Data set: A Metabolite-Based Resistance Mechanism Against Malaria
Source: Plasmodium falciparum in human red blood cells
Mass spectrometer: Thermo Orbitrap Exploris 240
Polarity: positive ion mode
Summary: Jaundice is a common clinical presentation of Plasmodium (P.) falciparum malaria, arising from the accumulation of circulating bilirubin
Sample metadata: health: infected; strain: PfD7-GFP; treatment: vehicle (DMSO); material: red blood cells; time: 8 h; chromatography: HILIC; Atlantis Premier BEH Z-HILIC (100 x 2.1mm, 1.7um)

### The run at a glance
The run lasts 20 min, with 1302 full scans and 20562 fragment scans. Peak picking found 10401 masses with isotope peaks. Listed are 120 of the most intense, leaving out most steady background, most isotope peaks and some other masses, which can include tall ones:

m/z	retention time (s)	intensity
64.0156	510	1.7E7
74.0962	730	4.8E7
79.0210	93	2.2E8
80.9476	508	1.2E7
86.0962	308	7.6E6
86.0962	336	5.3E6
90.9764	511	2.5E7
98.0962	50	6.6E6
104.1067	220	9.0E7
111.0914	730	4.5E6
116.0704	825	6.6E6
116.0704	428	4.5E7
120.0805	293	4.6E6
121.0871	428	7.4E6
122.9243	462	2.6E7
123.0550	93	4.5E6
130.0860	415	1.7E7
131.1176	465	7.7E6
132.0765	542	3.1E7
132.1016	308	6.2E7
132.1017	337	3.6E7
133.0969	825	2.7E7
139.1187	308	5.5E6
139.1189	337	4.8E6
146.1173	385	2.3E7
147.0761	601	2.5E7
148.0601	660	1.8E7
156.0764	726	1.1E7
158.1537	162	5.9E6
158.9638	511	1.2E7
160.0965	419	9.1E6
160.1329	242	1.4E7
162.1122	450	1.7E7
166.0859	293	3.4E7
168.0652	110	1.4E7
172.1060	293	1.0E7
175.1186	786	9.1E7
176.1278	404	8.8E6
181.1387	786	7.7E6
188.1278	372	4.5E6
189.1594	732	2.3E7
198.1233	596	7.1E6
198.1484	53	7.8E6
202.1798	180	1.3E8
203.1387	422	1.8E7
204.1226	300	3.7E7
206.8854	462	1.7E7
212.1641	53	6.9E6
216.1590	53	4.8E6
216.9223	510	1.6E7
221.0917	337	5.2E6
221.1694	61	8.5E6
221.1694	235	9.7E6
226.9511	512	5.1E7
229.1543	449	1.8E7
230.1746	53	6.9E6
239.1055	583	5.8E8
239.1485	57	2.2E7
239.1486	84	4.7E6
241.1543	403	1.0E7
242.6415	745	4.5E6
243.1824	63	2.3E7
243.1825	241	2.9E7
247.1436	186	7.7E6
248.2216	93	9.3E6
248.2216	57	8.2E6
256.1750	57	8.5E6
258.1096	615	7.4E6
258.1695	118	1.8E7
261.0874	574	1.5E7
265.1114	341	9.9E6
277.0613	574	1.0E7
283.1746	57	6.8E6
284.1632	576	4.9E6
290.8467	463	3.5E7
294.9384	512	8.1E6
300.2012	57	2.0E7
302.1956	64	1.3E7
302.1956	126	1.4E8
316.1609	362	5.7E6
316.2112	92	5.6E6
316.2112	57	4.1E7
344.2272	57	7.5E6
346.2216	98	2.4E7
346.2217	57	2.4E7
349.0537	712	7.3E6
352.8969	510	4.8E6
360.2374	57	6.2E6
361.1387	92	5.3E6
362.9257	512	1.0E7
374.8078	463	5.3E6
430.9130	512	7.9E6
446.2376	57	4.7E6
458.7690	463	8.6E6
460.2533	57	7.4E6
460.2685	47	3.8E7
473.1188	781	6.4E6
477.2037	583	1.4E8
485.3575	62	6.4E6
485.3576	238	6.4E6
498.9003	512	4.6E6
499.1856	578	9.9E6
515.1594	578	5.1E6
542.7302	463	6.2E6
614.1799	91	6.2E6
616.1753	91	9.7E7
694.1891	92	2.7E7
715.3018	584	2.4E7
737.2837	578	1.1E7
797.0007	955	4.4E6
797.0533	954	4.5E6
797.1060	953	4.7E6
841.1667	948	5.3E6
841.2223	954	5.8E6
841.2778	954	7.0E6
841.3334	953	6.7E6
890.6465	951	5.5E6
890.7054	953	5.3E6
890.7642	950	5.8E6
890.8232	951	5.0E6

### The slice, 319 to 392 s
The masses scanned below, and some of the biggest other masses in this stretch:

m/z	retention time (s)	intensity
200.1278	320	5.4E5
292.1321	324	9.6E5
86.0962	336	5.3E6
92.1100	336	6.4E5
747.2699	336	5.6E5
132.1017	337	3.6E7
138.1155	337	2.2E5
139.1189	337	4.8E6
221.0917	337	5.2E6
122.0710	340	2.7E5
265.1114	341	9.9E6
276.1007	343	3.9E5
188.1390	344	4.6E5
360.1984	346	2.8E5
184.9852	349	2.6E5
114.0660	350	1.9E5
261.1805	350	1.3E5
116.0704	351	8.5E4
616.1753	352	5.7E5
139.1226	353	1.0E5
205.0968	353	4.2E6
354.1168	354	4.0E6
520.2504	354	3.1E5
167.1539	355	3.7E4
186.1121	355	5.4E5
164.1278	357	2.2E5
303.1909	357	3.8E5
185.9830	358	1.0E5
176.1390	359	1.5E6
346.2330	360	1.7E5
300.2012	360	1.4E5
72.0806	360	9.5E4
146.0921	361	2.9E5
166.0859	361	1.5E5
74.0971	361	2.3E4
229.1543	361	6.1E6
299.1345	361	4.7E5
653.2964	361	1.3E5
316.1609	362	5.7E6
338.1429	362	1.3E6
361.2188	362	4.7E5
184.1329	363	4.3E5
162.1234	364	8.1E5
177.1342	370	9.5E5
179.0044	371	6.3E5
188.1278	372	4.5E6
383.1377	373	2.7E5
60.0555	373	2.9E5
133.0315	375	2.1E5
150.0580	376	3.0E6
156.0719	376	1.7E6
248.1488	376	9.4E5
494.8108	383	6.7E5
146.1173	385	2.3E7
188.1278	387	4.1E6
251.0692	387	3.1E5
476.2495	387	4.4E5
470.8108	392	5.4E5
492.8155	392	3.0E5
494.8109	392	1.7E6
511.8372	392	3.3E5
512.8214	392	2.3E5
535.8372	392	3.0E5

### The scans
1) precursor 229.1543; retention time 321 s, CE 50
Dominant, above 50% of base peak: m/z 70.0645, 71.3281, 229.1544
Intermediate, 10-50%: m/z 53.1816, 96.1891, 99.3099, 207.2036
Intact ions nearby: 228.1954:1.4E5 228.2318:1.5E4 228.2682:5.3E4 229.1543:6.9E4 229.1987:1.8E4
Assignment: Composition C11H21N2O3+; not identified further. A better scan would help confirm this. Much of the strong signal is not assigned to this ion.

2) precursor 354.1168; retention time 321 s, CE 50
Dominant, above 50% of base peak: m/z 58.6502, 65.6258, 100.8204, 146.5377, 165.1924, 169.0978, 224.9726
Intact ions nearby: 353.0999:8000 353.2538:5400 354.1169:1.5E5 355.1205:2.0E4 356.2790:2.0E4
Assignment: Composition C12H21KN5O5+; not identified further. Another ion of the same compound would help confirm this. Much of the strong signal is not assigned to this ion.

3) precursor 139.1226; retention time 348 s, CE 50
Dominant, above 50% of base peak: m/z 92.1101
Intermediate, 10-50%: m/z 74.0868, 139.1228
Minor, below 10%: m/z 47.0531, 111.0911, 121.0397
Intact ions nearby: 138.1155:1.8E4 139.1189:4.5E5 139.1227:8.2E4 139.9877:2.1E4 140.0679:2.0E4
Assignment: Composition C8H15N2+; not identified further. A better scan would help confirm this. Much of the strong signal is not assigned to this ion. The spectrum may be mixed.

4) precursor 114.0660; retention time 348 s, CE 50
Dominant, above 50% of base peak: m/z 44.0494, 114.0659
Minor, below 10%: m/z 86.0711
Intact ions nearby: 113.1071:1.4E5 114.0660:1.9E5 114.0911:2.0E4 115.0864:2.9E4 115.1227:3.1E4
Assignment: Likely Creatinine, CN1CC(=O)NC1=N (C4H7N3O, [M+H]+).
Peak assignments: 114.0659 = C4H8N3O+ (precursor) | 86.0711 = C3H8N3+ loss of CO | 44.0494 = C2H6N+ loss of C2H2N2O
Structure candidates for C4H7N3O [M+H]+, most likely first: Creatinine, CN1CC(=O)NC1=N: 0.85 | something else: 0.15

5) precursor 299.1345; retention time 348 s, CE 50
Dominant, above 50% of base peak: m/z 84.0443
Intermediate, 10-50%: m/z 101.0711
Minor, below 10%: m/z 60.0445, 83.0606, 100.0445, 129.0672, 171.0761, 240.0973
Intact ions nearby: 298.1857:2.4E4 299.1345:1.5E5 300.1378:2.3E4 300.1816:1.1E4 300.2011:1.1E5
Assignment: Ion C12H19N4O5+, likely [M+H]+ of C12H18N4O5; structure open. Likely class: Carboxylic acids and derivatives.
Peak assignments: 240.0973 = C10H14N3O4+ loss of C2H5NO | 171.0761 = C7H11N2O3+ | 101.0711 = C4H9N2O+ | 84.0443 = C4H6NO+ | 83.0606 = C4H7N2+ | 60.0445 = C2H6NO+
Structure candidates for C12H18N4O5 [M+H]+, most likely first: CC(=O)NC(CCC(N)=O)C(=O)NC1CCC(=O)NC1=O (in silico): 0.16 | CC(=O)NC(CCC(N)=O)C(=O)NC(=O)C1CCC(=O)N1 (in silico): 0.03 | something else: 0.81

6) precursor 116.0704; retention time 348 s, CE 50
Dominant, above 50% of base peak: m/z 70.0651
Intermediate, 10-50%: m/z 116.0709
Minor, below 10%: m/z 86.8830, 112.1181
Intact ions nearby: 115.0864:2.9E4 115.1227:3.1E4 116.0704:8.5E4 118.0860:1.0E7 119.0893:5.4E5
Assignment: Ion C5H10NO2+, likely [M+H]+ of C5H9NO2; structure open. Likely class: Carboxylic acids and derivatives.
Peak assignments: 116.0709 = C5H10NO2+ (precursor) | 70.0651 = C4H8N+ loss of CH2O2
Structure candidates for C5H9NO2 [M+H]+, most likely first: Proline, O=C(O)C1CCCN1: 0.37 | something else: 0.63

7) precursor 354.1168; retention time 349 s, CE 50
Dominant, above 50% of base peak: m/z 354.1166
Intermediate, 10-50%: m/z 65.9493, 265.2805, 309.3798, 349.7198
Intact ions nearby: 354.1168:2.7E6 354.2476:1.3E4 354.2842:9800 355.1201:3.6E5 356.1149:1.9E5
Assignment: Composition C12H21KN5O5+; not identified further. Another ion of the same compound would help confirm this.

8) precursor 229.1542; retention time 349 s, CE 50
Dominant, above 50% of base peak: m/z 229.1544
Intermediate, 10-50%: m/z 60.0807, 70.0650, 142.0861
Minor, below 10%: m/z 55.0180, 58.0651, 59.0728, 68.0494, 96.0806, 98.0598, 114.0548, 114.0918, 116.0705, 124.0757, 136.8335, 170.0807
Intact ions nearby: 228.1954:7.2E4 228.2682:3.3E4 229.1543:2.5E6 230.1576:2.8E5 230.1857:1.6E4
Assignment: [M]+ of C11H21N2O3; best candidate, uncertain: Tmap, CC(C(=O)N1CCCC1C(=O)[O-])[N+](C)(C)C. Likely class: Carboxylic acids and derivatives.
Peak assignments: 229.1544 = C11H21N2O3+ (precursor) | 170.0807 = C8H12NO3+ loss of C3H9N | 142.0861 = C7H12NO2+ loss of C4H9NO | 124.0757 = C7H10NO+ | 114.0918 = C6H12NO+ | 114.0548 = C5H8NO2+ | 70.0650 = C4H8N+ | 60.0807 = C3H10N+ | 58.0651 = C3H8N+
Structure candidates for C11H20N2O3 [M]+, most likely first: Tmap, CC(C(=O)N1CCCC1C(=O)[O-])[N+](C)(C)C: 0.70 | something else: 0.30

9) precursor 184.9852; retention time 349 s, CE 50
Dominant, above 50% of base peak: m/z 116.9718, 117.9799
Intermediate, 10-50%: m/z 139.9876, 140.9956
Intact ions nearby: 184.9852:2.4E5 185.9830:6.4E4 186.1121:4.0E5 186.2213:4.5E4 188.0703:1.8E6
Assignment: Reads as inorganic or metal-containing ion.

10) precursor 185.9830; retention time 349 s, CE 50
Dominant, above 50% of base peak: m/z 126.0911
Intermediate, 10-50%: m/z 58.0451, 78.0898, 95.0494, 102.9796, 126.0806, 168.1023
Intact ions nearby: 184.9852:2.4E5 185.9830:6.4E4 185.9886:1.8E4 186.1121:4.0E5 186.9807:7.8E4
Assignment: Reads as inorganic or metal-containing ion. A better scan would help confirm this. The spectrum may be mixed.

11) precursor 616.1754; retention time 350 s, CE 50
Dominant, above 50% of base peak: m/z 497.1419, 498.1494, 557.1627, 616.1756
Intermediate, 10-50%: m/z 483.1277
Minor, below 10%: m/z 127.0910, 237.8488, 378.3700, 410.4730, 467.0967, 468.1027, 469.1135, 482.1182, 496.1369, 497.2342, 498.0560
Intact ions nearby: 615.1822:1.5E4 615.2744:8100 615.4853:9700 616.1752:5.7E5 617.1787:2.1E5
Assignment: Ranked ion formulas (unconfirmed): C28H30N3O13+ 0.08. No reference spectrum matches.

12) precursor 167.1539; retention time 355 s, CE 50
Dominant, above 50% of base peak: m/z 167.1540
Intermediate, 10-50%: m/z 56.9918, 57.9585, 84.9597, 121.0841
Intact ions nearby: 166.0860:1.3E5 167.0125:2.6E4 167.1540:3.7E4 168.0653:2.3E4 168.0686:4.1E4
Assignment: Best ion formula, uncertain: C10H19N2+. Much of the strong signal is not assigned to this ion.

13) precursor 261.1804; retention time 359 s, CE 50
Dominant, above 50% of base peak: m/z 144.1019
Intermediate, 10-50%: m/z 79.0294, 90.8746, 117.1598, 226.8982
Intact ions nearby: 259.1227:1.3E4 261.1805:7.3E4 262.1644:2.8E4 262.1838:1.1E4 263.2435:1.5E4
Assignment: Composition C12H25N2O4+; not identified further. Likely class: Carboxylic acids and derivatives.
Peak assignments: 144.1019 = C7H14NO2+ | 79.0294 = C4H3N2+

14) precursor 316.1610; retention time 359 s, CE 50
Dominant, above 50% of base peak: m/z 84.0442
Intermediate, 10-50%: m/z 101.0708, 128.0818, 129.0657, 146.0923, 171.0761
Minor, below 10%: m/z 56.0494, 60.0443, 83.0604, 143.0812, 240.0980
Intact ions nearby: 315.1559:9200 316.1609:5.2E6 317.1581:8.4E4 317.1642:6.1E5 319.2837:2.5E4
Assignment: Likely N2-Acetyl-glutaminyl-glutamamide, CC(=O)NC(CCC(N)=O)C(=O)NC(CCC(N)=O)C(N)=O or a close isomer (C12H21N5O5, [M+H]+). Likely class: Carboxylic acids and derivatives.
Peak assignments: 171.0761 = C7H11N2O3+ | 146.0923 = C5H12N3O2+ | 143.0812 = C6H11N2O2+ | 129.0657 = C5H9N2O2+ | 128.0818 = C5H10N3O+ | 101.0708 = C4H9N2O+ | 84.0442 = C4H6NO+ | 83.0604 = C4H7N2+ | 60.0443 = C2H6NO+

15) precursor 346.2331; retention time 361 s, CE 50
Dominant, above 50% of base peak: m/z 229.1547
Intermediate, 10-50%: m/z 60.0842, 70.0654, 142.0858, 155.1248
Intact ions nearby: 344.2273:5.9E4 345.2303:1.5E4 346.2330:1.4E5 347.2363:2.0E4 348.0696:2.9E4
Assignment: Composition C16H32N3O5+; not identified further. Likely class: Carboxylic acids and derivatives.
Peak assignments: 229.1547 = C11H21N2O3+ | 142.0858 = C7H12NO2+ | 70.0654 = C4H8N+

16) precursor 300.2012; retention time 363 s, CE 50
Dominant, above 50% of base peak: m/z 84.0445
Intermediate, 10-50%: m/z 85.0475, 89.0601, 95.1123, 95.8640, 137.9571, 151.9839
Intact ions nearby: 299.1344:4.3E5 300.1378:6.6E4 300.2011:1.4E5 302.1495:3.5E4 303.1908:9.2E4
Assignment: Best ion formula, uncertain: C12H30NO7+. A better scan would help confirm this.
Peak assignments: 89.0601 = C4H9O2+

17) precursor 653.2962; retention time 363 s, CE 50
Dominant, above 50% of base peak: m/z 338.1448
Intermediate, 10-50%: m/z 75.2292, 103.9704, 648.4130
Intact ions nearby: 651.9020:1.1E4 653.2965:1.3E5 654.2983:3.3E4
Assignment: Appears at about the same time as scan 14, and the two masses fit one molecule, C12H21N5O5, as [M+H]+ there and [2M+Na]+ here. That would make the ion C24H42N10NaO10+.

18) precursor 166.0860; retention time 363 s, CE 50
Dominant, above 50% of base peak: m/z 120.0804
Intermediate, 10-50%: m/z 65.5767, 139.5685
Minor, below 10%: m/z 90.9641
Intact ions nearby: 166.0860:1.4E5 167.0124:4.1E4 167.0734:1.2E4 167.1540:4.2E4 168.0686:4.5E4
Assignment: Ion C9H12NO2+, likely [M+H]+ of C9H11NO2; structure open. A better scan would help confirm this.
Peak assignments: 120.0804 = C8H10N+ loss of CH2O2
Structure candidates for C9H11NO2 [M+H]+, most likely first: Phenylalanine, NC(Cc1ccccc1)C(=O)O: 0.33 | something else: 0.67

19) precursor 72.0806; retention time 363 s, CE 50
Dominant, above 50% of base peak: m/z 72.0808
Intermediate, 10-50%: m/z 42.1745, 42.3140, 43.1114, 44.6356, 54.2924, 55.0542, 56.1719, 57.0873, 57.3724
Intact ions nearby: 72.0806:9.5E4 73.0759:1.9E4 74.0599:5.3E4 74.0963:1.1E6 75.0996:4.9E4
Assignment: Composition C4H10N+; not identified further. A better scan would help confirm this.

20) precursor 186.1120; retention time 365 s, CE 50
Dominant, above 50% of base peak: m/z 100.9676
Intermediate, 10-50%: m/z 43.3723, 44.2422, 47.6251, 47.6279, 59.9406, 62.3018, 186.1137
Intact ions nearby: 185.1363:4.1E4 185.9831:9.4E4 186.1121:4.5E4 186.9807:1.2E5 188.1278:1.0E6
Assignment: Composition C9H16NO3+; not identified further. A better scan would help confirm this. Much of the strong signal is not assigned to this ion. The spectrum may be mixed.

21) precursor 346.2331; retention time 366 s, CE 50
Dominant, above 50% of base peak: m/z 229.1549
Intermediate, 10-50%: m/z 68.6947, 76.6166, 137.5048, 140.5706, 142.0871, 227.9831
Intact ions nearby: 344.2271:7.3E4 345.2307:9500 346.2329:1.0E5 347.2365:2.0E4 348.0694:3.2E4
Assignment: Composition C16H32N3O5+; not identified further.
Peak assignments: 229.1549 = C11H21N2O3+ | 142.0871 = C7H12NO2+
Structure candidates for C16H28N2O5 [M+NH4]+, most likely first: CC(C)C(NC(=O)C1CCCN(C(=O)OC(C)(C)C)C1)C(=O)O: 0.13 | something else: 0.87

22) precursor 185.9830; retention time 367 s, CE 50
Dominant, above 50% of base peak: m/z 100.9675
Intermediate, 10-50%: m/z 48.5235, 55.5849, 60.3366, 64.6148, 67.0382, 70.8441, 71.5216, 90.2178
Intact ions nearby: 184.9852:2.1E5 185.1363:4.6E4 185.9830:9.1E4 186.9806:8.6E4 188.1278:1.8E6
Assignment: Reads as inorganic or metal-containing ion. A better scan would help confirm this.

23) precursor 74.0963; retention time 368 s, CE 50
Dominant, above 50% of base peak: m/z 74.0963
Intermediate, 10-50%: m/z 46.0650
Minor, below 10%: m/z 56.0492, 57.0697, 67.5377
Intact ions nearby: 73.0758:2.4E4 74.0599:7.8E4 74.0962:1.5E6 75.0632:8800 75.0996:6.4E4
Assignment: Composition C4H12N+; not identified further. Likely class: Organonitrogen compounds. Possibly formed in the source.
Peak assignments: 74.0963 = C4H12N+ (precursor) | 57.0697 = C4H9+ loss of NH3 | 46.0650 = C2H8N+ loss of C2H4

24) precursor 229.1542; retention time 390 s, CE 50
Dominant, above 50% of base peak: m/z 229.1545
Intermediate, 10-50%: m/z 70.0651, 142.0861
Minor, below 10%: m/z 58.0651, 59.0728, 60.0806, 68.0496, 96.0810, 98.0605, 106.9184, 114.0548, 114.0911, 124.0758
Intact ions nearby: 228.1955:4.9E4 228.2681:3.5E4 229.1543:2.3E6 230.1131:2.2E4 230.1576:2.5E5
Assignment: [M]+ of C11H21N2O3; best candidate, uncertain: Tmap, CC(C(=O)N1CCCC1C(=O)[O-])[N+](C)(C)C. Likely class: Carboxylic acids and derivatives.
Peak assignments: 229.1545 = C11H21N2O3+ (precursor) | 142.0861 = C7H12NO2+ loss of C4H9NO | 124.0758 = C7H10NO+ | 114.0911 = C6H12NO+ | 114.0548 = C5H8NO2+ | 96.0810 = C6H10N+ | 70.0651 = C4H8N+ | 60.0806 = C3H10N+ | 58.0651 = C3H8N+
Structure candidates for C11H20N2O3 [M]+, most likely first: Tmap, CC(C(=O)N1CCCC1C(=O)[O-])[N+](C)(C)C: 0.70 | something else: 0.30

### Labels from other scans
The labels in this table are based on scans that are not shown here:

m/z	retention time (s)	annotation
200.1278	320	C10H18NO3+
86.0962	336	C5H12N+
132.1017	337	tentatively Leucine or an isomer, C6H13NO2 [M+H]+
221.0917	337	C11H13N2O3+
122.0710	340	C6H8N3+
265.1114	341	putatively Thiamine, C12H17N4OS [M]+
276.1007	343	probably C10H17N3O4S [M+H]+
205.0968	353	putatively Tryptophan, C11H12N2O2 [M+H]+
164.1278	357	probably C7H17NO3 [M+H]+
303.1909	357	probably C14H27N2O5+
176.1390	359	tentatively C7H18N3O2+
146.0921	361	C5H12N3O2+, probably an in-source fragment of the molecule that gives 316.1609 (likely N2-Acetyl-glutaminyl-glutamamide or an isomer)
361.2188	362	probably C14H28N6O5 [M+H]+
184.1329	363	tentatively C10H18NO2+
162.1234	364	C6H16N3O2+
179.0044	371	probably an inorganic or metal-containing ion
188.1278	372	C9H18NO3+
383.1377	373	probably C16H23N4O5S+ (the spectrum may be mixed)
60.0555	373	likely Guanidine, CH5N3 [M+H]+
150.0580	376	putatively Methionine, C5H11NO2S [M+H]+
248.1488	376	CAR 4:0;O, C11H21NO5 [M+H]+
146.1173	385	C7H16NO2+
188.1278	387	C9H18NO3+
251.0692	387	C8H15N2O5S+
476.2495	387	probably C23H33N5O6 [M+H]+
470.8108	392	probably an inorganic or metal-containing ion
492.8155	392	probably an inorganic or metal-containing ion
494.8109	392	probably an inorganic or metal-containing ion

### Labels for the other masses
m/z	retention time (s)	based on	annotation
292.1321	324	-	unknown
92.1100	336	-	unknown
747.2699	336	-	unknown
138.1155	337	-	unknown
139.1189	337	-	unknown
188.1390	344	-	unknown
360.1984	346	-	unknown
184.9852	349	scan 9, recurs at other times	probably an inorganic or metal-containing ion (perhaps background, or a peak's tail)
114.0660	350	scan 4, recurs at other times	likely Creatinine, C4H7N3O [M+H]+ (perhaps background, or a peak's tail)
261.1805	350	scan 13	C12H25N2O4+
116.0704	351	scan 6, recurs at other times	probably C5H9NO2 [M+H]+ (perhaps background, or a peak's tail)
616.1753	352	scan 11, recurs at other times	unknown (perhaps background, or a peak's tail)
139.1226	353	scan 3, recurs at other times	probably C8H15N2+ (the spectrum may be mixed) (perhaps background, or a peak's tail)
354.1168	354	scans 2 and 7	probably C12H21KN5O5+ (the spectrum may be mixed)
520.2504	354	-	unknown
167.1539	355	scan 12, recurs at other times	tentatively C10H19N2+ (the spectrum may be mixed) (perhaps background, or a peak's tail)
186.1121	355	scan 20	probably C9H16NO3+ (the spectrum may be mixed)
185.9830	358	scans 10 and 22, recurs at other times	probably an inorganic or metal-containing ion (perhaps background, or a peak's tail)
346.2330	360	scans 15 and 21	C16H32N3O5+
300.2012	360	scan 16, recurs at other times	tentatively C12H30NO7+ (perhaps background, or a peak's tail)
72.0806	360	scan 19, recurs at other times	probably C4H10N+ (perhaps background, or a peak's tail)
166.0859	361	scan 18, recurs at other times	probably C9H11NO2 [M+H]+ (perhaps background, or a peak's tail)
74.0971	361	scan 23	C4H12N+
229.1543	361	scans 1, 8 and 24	tentatively Tmap, C11H21N2O3 [M]+
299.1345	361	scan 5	probably C12H18N4O5 [M+H]+
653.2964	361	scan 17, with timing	probably [2M+Na]+ of the molecule that gives 316.1609 (likely N2-Acetyl-glutaminyl-glutamamide or an isomer)
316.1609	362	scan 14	likely N2-Acetyl-glutaminyl-glutamamide or an isomer, C12H21N5O5 [M+H]+
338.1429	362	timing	probably [M+Na]+ of the molecule that gives 316.1609 (likely N2-Acetyl-glutaminyl-glutamamide or an isomer)
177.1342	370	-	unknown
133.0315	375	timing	probably [M+H-NH3]+ of the molecule that gives 150.0580 (putatively Methionine)
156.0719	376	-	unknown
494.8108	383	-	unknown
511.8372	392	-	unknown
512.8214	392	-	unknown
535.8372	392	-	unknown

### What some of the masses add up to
- At 362 s, 4 masses probably come from one molecule, likely N2-Acetyl-glutaminyl-glutamamide or an isomer (C12H21N5O5): 316.1609 [M+H]+, 338.1429 [M+Na]+, 653.2964 [2M+Na]+ and 146.0921 fragment.
- At 376 s, 2 masses probably come from one molecule, putatively Methionine (C5H11NO2S): 150.0580 [M+H]+ and 133.0315 [M+H-NH3]+.